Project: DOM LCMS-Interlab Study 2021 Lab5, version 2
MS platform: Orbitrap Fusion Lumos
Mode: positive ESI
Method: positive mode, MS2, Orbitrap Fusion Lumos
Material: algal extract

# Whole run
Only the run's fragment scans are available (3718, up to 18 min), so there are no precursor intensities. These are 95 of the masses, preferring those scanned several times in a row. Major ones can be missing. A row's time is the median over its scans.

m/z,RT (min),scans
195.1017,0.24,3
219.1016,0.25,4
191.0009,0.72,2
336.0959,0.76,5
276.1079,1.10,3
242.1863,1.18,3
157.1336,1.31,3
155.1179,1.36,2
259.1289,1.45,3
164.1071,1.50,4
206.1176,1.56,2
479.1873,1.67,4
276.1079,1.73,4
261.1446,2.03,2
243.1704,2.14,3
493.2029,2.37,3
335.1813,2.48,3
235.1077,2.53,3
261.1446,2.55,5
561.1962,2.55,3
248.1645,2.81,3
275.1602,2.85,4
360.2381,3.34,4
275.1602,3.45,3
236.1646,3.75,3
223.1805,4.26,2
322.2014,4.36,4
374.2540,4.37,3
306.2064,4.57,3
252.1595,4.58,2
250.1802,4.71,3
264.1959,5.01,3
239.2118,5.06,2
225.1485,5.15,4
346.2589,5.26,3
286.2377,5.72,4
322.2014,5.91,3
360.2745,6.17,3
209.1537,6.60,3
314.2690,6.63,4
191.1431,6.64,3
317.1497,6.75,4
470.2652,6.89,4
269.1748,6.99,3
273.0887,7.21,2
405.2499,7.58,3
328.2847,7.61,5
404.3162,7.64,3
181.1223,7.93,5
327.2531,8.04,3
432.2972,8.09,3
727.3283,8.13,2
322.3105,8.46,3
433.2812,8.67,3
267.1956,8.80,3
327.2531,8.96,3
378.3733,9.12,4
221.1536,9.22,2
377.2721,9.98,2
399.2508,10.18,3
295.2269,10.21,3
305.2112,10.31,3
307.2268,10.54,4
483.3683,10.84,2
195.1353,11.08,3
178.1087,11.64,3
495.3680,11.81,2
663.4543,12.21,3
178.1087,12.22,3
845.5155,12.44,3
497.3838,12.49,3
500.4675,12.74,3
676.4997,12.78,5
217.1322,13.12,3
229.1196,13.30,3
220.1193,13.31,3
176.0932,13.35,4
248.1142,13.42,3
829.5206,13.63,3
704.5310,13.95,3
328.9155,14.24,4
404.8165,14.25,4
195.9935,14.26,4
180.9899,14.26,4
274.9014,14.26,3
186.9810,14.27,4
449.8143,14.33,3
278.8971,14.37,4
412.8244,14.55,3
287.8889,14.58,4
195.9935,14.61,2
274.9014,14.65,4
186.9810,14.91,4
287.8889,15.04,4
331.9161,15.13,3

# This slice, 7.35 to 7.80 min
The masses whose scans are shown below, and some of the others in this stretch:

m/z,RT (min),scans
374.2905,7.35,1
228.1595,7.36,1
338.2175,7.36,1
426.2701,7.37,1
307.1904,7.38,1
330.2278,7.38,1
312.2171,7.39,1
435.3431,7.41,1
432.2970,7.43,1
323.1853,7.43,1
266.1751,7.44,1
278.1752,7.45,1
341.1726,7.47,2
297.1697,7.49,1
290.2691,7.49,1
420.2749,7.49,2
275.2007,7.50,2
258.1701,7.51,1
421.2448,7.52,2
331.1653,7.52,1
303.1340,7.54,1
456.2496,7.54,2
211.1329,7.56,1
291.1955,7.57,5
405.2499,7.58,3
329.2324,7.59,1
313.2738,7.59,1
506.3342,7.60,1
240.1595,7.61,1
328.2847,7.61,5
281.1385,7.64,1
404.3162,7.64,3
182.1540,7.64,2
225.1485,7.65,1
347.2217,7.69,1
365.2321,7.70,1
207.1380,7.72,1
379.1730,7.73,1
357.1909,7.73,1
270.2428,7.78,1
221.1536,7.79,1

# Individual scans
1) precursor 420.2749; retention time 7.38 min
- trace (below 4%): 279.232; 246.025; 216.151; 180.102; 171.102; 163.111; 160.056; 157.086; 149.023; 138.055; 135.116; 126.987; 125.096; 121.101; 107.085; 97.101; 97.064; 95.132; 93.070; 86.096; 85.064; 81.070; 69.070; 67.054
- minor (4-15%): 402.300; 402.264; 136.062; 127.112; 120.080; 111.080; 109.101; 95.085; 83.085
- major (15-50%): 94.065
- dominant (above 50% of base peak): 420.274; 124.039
Composition C24H38NO5+; not identified further.
Peak assignments:
67.054 C5H7+
81.070 C6H9+
83.085 C6H11+
93.070 C7H9+
94.065 C6H8N+
95.085 C7H11+
97.064 C6H9O+
97.101 C7H13+
109.101 C8H13+
111.080 C7H11O+
120.080 C8H10N+
124.039 C6H6NO2+
127.112 C8H15O+
135.116 C10H15+
138.055 C7H8NO2+
163.111 C11H15O+
279.232 C18H31O2+
402.264 C24H36NO4+ (H2O lost)
420.274 C24H38NO5+ precursor

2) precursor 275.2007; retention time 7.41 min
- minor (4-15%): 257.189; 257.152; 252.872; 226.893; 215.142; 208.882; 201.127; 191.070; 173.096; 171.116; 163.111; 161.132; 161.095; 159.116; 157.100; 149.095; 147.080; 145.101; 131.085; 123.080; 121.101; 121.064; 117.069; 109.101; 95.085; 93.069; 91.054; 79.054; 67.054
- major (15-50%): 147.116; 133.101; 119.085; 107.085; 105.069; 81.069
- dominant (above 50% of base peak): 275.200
Composition C18H27O2+; not identified further. Class: Fatty Acyls.
Peak assignments:
67.054 C5H7+
79.054 C6H7+
81.069 C6H9+
91.054 C7H7+
93.069 C7H9+
95.085 C7H11+
105.069 C8H9+
107.085 C8H11+
109.101 C8H13+
117.069 C9H9+
119.085 C9H11+
121.064 C8H9O+
121.101 C9H13+
123.080 C8H11O+
131.085 C10H11+
133.101 C10H13+
145.101 C11H13+
147.080 C10H11O+
147.116 C11H15+
149.095 C10H13O+
157.100 C12H13+
159.116 C12H15+
161.095 C11H13O+
161.132 C12H17+
163.111 C11H15O+
171.116 C13H15+
173.096 C12H13O+
201.127 C14H17O+ (C4H10O lost)
215.142 C15H19O+ (C3H8O lost)
257.189 C18H25O+ (H2O lost)
275.200 C18H27O2+ precursor

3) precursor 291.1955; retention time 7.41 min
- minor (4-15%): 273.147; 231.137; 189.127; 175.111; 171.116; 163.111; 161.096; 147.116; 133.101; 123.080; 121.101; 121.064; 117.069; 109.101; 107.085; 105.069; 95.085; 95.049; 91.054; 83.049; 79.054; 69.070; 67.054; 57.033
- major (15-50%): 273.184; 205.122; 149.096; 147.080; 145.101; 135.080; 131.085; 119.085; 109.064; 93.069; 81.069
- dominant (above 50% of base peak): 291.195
Level 3: related to the [M+H]+ ion of 8-[3-oxo-2-[(E)-pent-2-enyl]cyclopenten-1-yl]octanoic acid, CCC=CCC1=C(CCCCCCCC(=O)O)CCC1=O, with -H2 (-2.0157 Da). Likely C18H26O3, observed as [M+H]+. The formula is firmer than the structure.
Peak assignments:
79.054 C6H7+
81.069 C6H9+
91.054 C7H7+
93.069 C7H9+
95.049 C6H7O+
95.085 C7H11+
105.069 C8H9+
107.085 C8H11+
109.064 C7H9O+
109.101 C8H13+
117.069 C9H9+
119.085 C9H11+
121.064 C8H9O+
121.101 C9H13+
123.080 C8H11O+
131.085 C10H11+
133.101 C10H13+
135.080 C9H11O+
145.101 C11H13+
147.080 C10H11O+
147.116 C11H15+
149.096 C10H13O+
161.096 C11H13O+
163.111 C11H15O+
171.116 C13H15+
175.111 C12H15O+
189.127 C13H17O+
231.137 C15H19O2+ (C3H8O lost)
273.184 C18H25O2+ (H2O lost)
291.195 C18H27O3+ precursor

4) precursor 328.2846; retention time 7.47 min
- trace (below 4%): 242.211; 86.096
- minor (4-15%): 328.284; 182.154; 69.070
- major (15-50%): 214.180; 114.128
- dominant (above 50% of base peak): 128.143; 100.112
Composition C19H38NO3+; not identified further.
Peak assignments:
69.070 C5H9+
100.112 C6H14N+
114.128 C7H16N+
128.143 C8H18N+
182.154 C11H20NO+
214.180 C12H24NO2+
328.284 C19H38NO3+ precursor

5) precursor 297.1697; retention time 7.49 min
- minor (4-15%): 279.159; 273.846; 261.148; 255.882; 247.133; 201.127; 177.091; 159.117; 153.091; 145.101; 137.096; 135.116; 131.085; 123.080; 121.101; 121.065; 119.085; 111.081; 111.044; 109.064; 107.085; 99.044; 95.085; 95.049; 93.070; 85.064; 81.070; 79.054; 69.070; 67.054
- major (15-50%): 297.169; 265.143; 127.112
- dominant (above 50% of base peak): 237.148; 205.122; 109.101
Composition C16H25O5+; not identified further.
Peak assignments:
67.054 C5H7+
69.070 C5H9+
79.054 C6H7+
81.070 C6H9+
85.064 C5H9O+
93.070 C7H9+
95.049 C6H7O+
95.085 C7H11+
99.044 C5H7O2+
107.085 C8H11+
109.064 C7H9O+
109.101 C8H13+
111.044 C6H7O2+
111.081 C7H11O+
119.085 C9H11+
121.065 C8H9O+
121.101 C9H13+
123.080 C8H11O+
127.112 C8H15O+
131.085 C10H11+
135.116 C10H15+
137.096 C9H13O+
145.101 C11H13+
153.091 C9H13O2+
159.117 C12H15+
177.091 C11H13O2+
201.127 C14H17O+
205.122 C13H17O2+ (C3H8O3 lost)
237.148 C14H21O3+ (C2H4O2 lost)
247.133 C15H19O3+
261.148 C16H21O3+ (2 H2O lost)
265.143 C15H21O4+ (CH4O lost)
279.159 C16H23O4+ (H2O lost)
297.169 C16H25O5+ precursor

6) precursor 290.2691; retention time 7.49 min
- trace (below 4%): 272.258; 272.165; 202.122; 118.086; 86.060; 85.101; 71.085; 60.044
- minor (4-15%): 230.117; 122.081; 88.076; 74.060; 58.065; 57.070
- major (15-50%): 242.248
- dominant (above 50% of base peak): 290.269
Composition C16H36NO3+; not identified further. Class: Organonitrogen compounds.
Peak assignments:
57.070 C4H9+
58.065 C3H8N+
71.085 C5H11+
74.060 C3H8NO+
88.076 C4H10NO+
118.086 C5H12NO2+
122.081 C4H12NO3+
242.248 C15H32NO+ (CH4O2 lost)
272.258 C16H34NO2+ (H2O lost)
290.269 C16H36NO3+ precursor

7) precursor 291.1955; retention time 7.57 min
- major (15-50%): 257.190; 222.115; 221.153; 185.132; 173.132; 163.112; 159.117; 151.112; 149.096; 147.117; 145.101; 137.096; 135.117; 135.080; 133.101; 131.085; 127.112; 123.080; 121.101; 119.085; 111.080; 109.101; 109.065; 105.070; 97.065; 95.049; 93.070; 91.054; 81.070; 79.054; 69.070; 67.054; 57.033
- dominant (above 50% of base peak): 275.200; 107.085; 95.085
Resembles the [M+H-H2O]+ spectrum of FA 18:3;O2 (m/z 293.2111); the precursor differs by -H2. Ion formula C18H27O3+. The link is tentative.
Peak assignments:
57.033 C3H5O+
67.054 C5H7+
69.070 C5H9+
79.054 C6H7+
81.070 C6H9+
91.054 C7H7+
93.070 C7H9+
95.049 C6H7O+
95.085 C7H11+
97.065 C6H9O+
105.070 C8H9+
107.085 C8H11+
109.065 C7H9O+
109.101 C8H13+
111.080 C7H11O+
119.085 C9H11+
121.101 C9H13+
123.080 C8H11O+
131.085 C10H11+
133.101 C10H13+
135.080 C9H11O+
135.117 C10H15+
137.096 C9H13O+
145.101 C11H13+
147.117 C11H15+
149.096 C10H13O+
151.112 C10H15O+
159.117 C12H15+
163.112 C11H15O+

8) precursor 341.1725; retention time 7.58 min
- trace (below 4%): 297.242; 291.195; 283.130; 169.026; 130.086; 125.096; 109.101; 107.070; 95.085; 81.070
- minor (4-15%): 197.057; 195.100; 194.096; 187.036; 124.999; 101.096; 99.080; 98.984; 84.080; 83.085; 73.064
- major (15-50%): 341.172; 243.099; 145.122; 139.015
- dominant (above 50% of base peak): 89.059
Tentative composition C14H30O7P+.
Peak assignments:
73.064 C4H9O+
83.085 C6H11+
89.059 C4H9O2+
98.984 H4O4P+
99.080 C6H11O+
101.096 C6H13O+
124.999 C2H6O4P+
139.015 C3H8O4P+
145.122 C8H17O2+
187.036 C4H12O6P+
197.057 C6H14O5P+
243.099 C8H20O6P+ (C6H10O lost)
341.172 C14H30O7P+ precursor

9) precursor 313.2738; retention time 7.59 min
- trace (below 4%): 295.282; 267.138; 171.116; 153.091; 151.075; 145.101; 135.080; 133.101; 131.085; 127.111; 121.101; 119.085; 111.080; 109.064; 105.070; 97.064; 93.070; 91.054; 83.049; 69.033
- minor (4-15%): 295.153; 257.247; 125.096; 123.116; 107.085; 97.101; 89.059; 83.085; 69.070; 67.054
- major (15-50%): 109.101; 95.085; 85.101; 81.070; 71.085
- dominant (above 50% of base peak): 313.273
Tentatively the lipid MG 16:0 (C19H38O4, [M+H-H2O]+).
Peak assignments:
67.054 C5H7+
69.033 C4H5O+
69.070 C5H9+
71.085 C5H11+
81.070 C6H9+
83.049 C5H7O+
83.085 C6H11+
85.101 C6H13+
91.054 C7H7+
93.070 C7H9+
95.085 C7H11+
97.064 C6H9O+
97.101 C7H13+
105.070 C8H9+
107.085 C8H11+
109.064 C7H9O+
109.101 C8H13+
111.080 C7H11O+
119.085 C9H11+
121.101 C9H13+
123.116 C9H15+
125.096 C8H13O+
127.111 C8H15O+
131.085 C10H11+
133.101 C10H13+
135.080 C9H11O+
145.101 C11H13+
153.091 C9H13O2+
257.247 C16H33O2+ (C3H4O lost)
313.273 C19H37O3+ precursor

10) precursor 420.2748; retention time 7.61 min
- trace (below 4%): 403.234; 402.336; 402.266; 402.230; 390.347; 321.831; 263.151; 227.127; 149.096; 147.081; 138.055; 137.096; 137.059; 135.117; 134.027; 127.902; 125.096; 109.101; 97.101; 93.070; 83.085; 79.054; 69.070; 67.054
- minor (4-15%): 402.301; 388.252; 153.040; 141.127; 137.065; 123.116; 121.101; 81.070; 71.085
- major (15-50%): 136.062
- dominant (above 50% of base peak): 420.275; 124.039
By mass alone: 141.127 C9H17O+, 138.055 C7H8NO2+, 136.062 C5H6N5+, 124.039 C6H6NO2+, 123.116 C9H15+, 121.101 C9H13+, 109.101 C8H13+, 93.070 C7H9+, 81.070 C6H9+, 71.085 C5H11+, 67.054 C5H7+. Possible markers: 136.062 (protonated adenine). No confident formula. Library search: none.

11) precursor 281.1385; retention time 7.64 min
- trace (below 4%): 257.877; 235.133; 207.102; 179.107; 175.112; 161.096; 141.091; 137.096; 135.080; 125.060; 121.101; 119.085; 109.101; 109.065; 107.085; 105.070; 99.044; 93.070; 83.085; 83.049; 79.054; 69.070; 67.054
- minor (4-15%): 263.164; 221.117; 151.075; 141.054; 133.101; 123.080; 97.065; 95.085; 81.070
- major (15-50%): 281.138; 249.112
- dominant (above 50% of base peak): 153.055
Ion C15H21O5+, likely [M+H]+ of C15H20O5; structure open.
Peak assignments:
81.070 C6H9+
95.085 C7H11+
97.065 C6H9O+
123.080 C8H11O+
133.101 C10H13+
141.054 C7H9O3+
151.075 C9H11O2+
153.055 C8H9O3+
221.117 C13H17O3+ (C2H4O2 lost)
249.112 C14H17O4+ (CH4O lost)
281.138 C15H21O5+ precursor

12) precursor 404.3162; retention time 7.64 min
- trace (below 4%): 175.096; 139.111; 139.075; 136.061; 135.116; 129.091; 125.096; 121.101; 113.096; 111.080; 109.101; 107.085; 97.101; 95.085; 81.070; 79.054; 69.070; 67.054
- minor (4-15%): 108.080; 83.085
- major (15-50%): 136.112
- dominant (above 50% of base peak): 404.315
Ion C25H42NO3+, likely [M+H]+ of C25H41NO3; structure open.
Peak assignments:
83.085 C6H11+
95.085 C7H11+
108.080 C7H10N+
111.080 C7H11O+
125.096 C8H13O+
136.112 C9H14N+
404.315 C25H42NO3+ precursor

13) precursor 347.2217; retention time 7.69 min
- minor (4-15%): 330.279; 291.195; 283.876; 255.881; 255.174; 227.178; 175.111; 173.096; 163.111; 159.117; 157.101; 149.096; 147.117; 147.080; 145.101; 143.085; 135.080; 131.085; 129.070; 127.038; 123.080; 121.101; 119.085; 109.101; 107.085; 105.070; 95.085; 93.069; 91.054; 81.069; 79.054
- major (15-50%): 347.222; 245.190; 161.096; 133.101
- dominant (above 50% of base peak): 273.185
Composition C21H31O4+; not identified further.
Peak assignments:
79.054 C6H7+
81.069 C6H9+
91.054 C7H7+
93.069 C7H9+
95.085 C7H11+
105.070 C8H9+
107.085 C8H11+
109.101 C8H13+
119.085 C9H11+
121.101 C9H13+
123.080 C8H11O+
127.038 C6H7O3+
129.070 C10H9+
131.085 C10H11+
133.101 C10H13+
135.080 C9H11O+
143.085 C11H11+
145.101 C11H13+
147.080 C10H11O+
147.117 C11H15+
149.096 C10H13O+
157.101 C12H13+
159.117 C12H15+
161.096 C11H13O+
163.111 C11H15O+
173.096 C12H13O+
175.111 C12H15O+
227.178 C17H23+
245.190 C17H25O+
255.174 C18H23O+ (C3H8O3 lost)
273.185 C18H25O2+ (C3H6O2 lost)
291.195 C18H27O3+ (C3H4O lost)
347.222 C21H31O4+ precursor

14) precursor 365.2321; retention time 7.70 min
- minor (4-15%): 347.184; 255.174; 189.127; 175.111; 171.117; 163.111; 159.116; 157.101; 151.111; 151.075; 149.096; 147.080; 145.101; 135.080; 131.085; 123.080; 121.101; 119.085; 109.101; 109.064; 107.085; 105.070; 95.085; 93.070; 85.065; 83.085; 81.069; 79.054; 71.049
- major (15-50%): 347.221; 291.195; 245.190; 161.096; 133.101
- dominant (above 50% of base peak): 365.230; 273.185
Composition C21H33O5+; not identified further.
Peak assignments:
71.049 C4H7O+
79.054 C6H7+
81.069 C6H9+
83.085 C6H11+
85.065 C5H9O+
93.070 C7H9+
95.085 C7H11+
105.070 C8H9+
107.085 C8H11+
109.064 C7H9O+
109.101 C8H13+
119.085 C9H11+
121.101 C9H13+
123.080 C8H11O+
131.085 C10H11+
133.101 C10H13+
135.080 C9H11O+
145.101 C11H13+
147.080 C10H11O+
149.096 C10H13O+
151.075 C9H11O2+
151.111 C10H15O+
157.101 C12H13+
159.116 C12H15+
161.096 C11H13O+
163.111 C11H15O+
171.117 C13H15+
175.111 C12H15O+
189.127 C13H17O+
245.190 C17H25O+
255.174 C18H23O+
273.185 C18H25O2+ (C3H8O3 lost)
291.195 C18H27O3+ (C3H6O2 lost)
347.221 C21H31O4+ (H2O lost)
365.230 C21H33O5+ precursor

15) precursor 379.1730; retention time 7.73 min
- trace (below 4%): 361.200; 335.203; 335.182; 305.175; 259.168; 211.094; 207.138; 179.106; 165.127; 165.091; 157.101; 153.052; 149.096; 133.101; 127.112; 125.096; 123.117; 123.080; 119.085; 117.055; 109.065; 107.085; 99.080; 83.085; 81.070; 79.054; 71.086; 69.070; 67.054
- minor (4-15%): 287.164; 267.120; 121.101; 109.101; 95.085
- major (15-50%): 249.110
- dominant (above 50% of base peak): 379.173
Ion C18H28NaO7+, likely [M+Na]+ of C18H28O7; structure open.
Peak assignments:
67.054 C5H7+
69.070 C5H9+
71.086 C5H11+
79.054 C6H7+
81.070 C6H9+
83.085 C6H11+
95.085 C7H11+
99.080 C6H11O+
107.085 C8H11+
109.065 C7H9O+
109.101 C8H13+
117.055 C5H9O3+
119.085 C9H11+
121.101 C9H13+
123.080 C8H11O+
123.117 C9H15+
125.096 C8H13O+
127.112 C8H15O+
133.101 C10H13+
149.096 C10H13O+
153.052 C6H10NaO3+
157.101 C12H13+
165.091 C10H13O2+
165.127 C11H17O+
179.106 C11H15O2+
207.138 C13H19O2+
211.094 C9H16NaO4+
249.110 C12H18NaO4+
259.168 C17H23O2+
267.120 C12H20NaO5+
287.164 C18H23O3+
305.175 C18H25O4+
335.182 C17H28NaO5+ (CO2 lost)
379.173 C18H28NaO7+ precursor

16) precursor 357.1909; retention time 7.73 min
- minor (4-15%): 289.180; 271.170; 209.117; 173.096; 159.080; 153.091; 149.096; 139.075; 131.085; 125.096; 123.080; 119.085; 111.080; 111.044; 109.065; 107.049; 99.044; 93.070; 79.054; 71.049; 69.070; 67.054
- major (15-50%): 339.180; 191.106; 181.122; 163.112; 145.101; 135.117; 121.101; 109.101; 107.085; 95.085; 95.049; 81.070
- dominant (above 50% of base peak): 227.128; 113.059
Elutes with scan 15, and together they fit one molecule, C18H28O7, as [M+Na]+ there and [M+H]+ here. The ion is then C18H29O7+.
Peak assignments:
67.054 C5H7+
69.070 C5H9+
71.049 C4H7O+
79.054 C6H7+
81.070 C6H9+
93.070 C7H9+
95.049 C6H7O+
95.085 C7H11+
99.044 C5H7O2+
107.049 C7H7O+
107.085 C8H11+
109.065 C7H9O+
109.101 C8H13+
111.044 C6H7O2+
111.080 C7H11O+
113.059 C6H9O2+
119.085 C9H11+
121.101 C9H13+
123.080 C8H11O+
125.096 C8H13O+
131.085 C10H11+
135.117 C10H15+
139.075 C8H11O2+
145.101 C11H13+
149.096 C10H13O+
153.091 C9H13O2+
159.080 C11H11O+
163.112 C11H15O+
173.096 C12H13O+
181.122 C11H17O2+
191.106 C12H15O2+
209.117 C12H17O3+
227.128 C12H19O4+
339.180 C18H27O6+ (H2O lost)

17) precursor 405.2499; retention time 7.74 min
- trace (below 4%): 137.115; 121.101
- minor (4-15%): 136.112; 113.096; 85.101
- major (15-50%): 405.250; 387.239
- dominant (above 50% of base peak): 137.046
Ion C21H33N4O4+, likely [M+H]+ of C21H32N4O4; structure open.
Peak assignments:
85.101 C6H13+
113.096 C7H13O+
136.112 C9H14N+
137.046 C5H5N4O+
387.239 C21H31N4O3+ (H2O lost)
405.250 C21H33N4O4+ precursor
Chance of each structure for C21H32N4O4 [M+H]+:
O=C(O)CCCCCCCCCCCCCCC(=O)n1cnc2c(=O)[nH]cnc21 (in silico): 0.07
CCCCCCC(C(=O)CCCCCCCC(=O)O)n1cnc2c(=O)[nH]cnc21 (in silico): 0.03
not listed: 0.90

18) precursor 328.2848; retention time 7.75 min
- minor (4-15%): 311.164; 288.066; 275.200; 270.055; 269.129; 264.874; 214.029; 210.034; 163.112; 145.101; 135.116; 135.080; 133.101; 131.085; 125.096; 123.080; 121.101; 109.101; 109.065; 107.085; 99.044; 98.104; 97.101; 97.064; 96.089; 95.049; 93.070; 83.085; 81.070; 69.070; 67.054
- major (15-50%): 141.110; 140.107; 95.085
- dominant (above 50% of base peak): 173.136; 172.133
Composition C19H38NO3+; not identified further.
Peak assignments:
67.054 C5H7+
69.070 C5H9+
81.070 C6H9+
83.085 C6H11+
93.070 C7H9+
95.049 C6H7O+
95.085 C7H11+
97.064 C6H9O+
97.101 C7H13+
99.044 C5H7O2+
107.085 C8H11+
109.065 C7H9O+
109.101 C8H13+
121.101 C9H13+
123.080 C8H11O+
125.096 C8H13O+
131.085 C10H11+
133.101 C10H13+
135.080 C9H11O+
135.116 C10H15+
145.101 C11H13+
163.112 C11H15O+
172.133 C9H18NO2+

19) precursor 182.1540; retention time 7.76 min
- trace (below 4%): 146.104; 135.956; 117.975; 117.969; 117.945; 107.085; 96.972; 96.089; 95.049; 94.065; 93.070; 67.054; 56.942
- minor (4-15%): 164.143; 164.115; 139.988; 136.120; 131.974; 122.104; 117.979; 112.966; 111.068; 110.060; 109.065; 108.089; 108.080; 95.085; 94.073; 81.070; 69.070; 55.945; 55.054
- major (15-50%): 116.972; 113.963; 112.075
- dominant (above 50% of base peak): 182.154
Ion C11H20NO+, likely [M+H]+ of C11H19NO; structure open.

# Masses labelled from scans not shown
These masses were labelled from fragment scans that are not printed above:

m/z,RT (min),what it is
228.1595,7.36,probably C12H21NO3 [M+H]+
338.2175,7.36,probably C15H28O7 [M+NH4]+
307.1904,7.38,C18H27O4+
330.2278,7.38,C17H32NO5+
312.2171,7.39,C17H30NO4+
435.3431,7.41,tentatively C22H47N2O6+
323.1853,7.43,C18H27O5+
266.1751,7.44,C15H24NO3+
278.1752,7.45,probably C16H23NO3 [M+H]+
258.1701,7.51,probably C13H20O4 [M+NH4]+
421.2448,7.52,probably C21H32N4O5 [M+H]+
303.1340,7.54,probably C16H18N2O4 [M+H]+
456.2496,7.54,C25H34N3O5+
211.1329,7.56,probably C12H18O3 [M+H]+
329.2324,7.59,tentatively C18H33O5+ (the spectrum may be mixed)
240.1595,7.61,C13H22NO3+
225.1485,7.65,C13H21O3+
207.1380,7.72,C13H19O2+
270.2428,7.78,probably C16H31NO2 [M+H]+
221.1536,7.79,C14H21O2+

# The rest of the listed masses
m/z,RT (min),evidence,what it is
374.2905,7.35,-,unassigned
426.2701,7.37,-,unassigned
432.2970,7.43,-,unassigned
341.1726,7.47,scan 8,tentatively C14H30O7P+
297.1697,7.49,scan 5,C16H25O5+
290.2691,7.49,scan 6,C16H36NO3+
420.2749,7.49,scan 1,C24H38NO5+
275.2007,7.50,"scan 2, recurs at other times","C18H27O2+ (perhaps background, or a peak's tail)"
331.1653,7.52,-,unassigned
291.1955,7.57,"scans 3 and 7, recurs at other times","probably C18H26O3 [M+H]+ (perhaps background, or a peak's tail)"
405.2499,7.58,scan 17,probably C21H32N4O4 [M+H]+
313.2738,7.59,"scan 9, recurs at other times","tentatively MG 16:0, C19H38O4 [M+H-H2O]+ (perhaps background, or a peak's tail)"
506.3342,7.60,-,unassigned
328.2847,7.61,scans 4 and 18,C19H38NO3+
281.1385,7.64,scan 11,probably C15H20O5 [M+H]+
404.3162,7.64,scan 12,probably C25H41NO3 [M+H]+
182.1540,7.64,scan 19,probably C11H19NO [M+H]+
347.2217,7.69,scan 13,C21H31O4+
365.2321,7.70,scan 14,C21H33O5+
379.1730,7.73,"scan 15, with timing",probably [M+Na]+ of the molecule that gives 357.1909 (C18H28O7)
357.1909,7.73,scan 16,probably C18H28O7 [M+H]+

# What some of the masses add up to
- At 7.73 min, 2 masses probably come from one molecule, C18H28O7: 357.1909 [M+H]+ and 379.1730 [M+Na]+.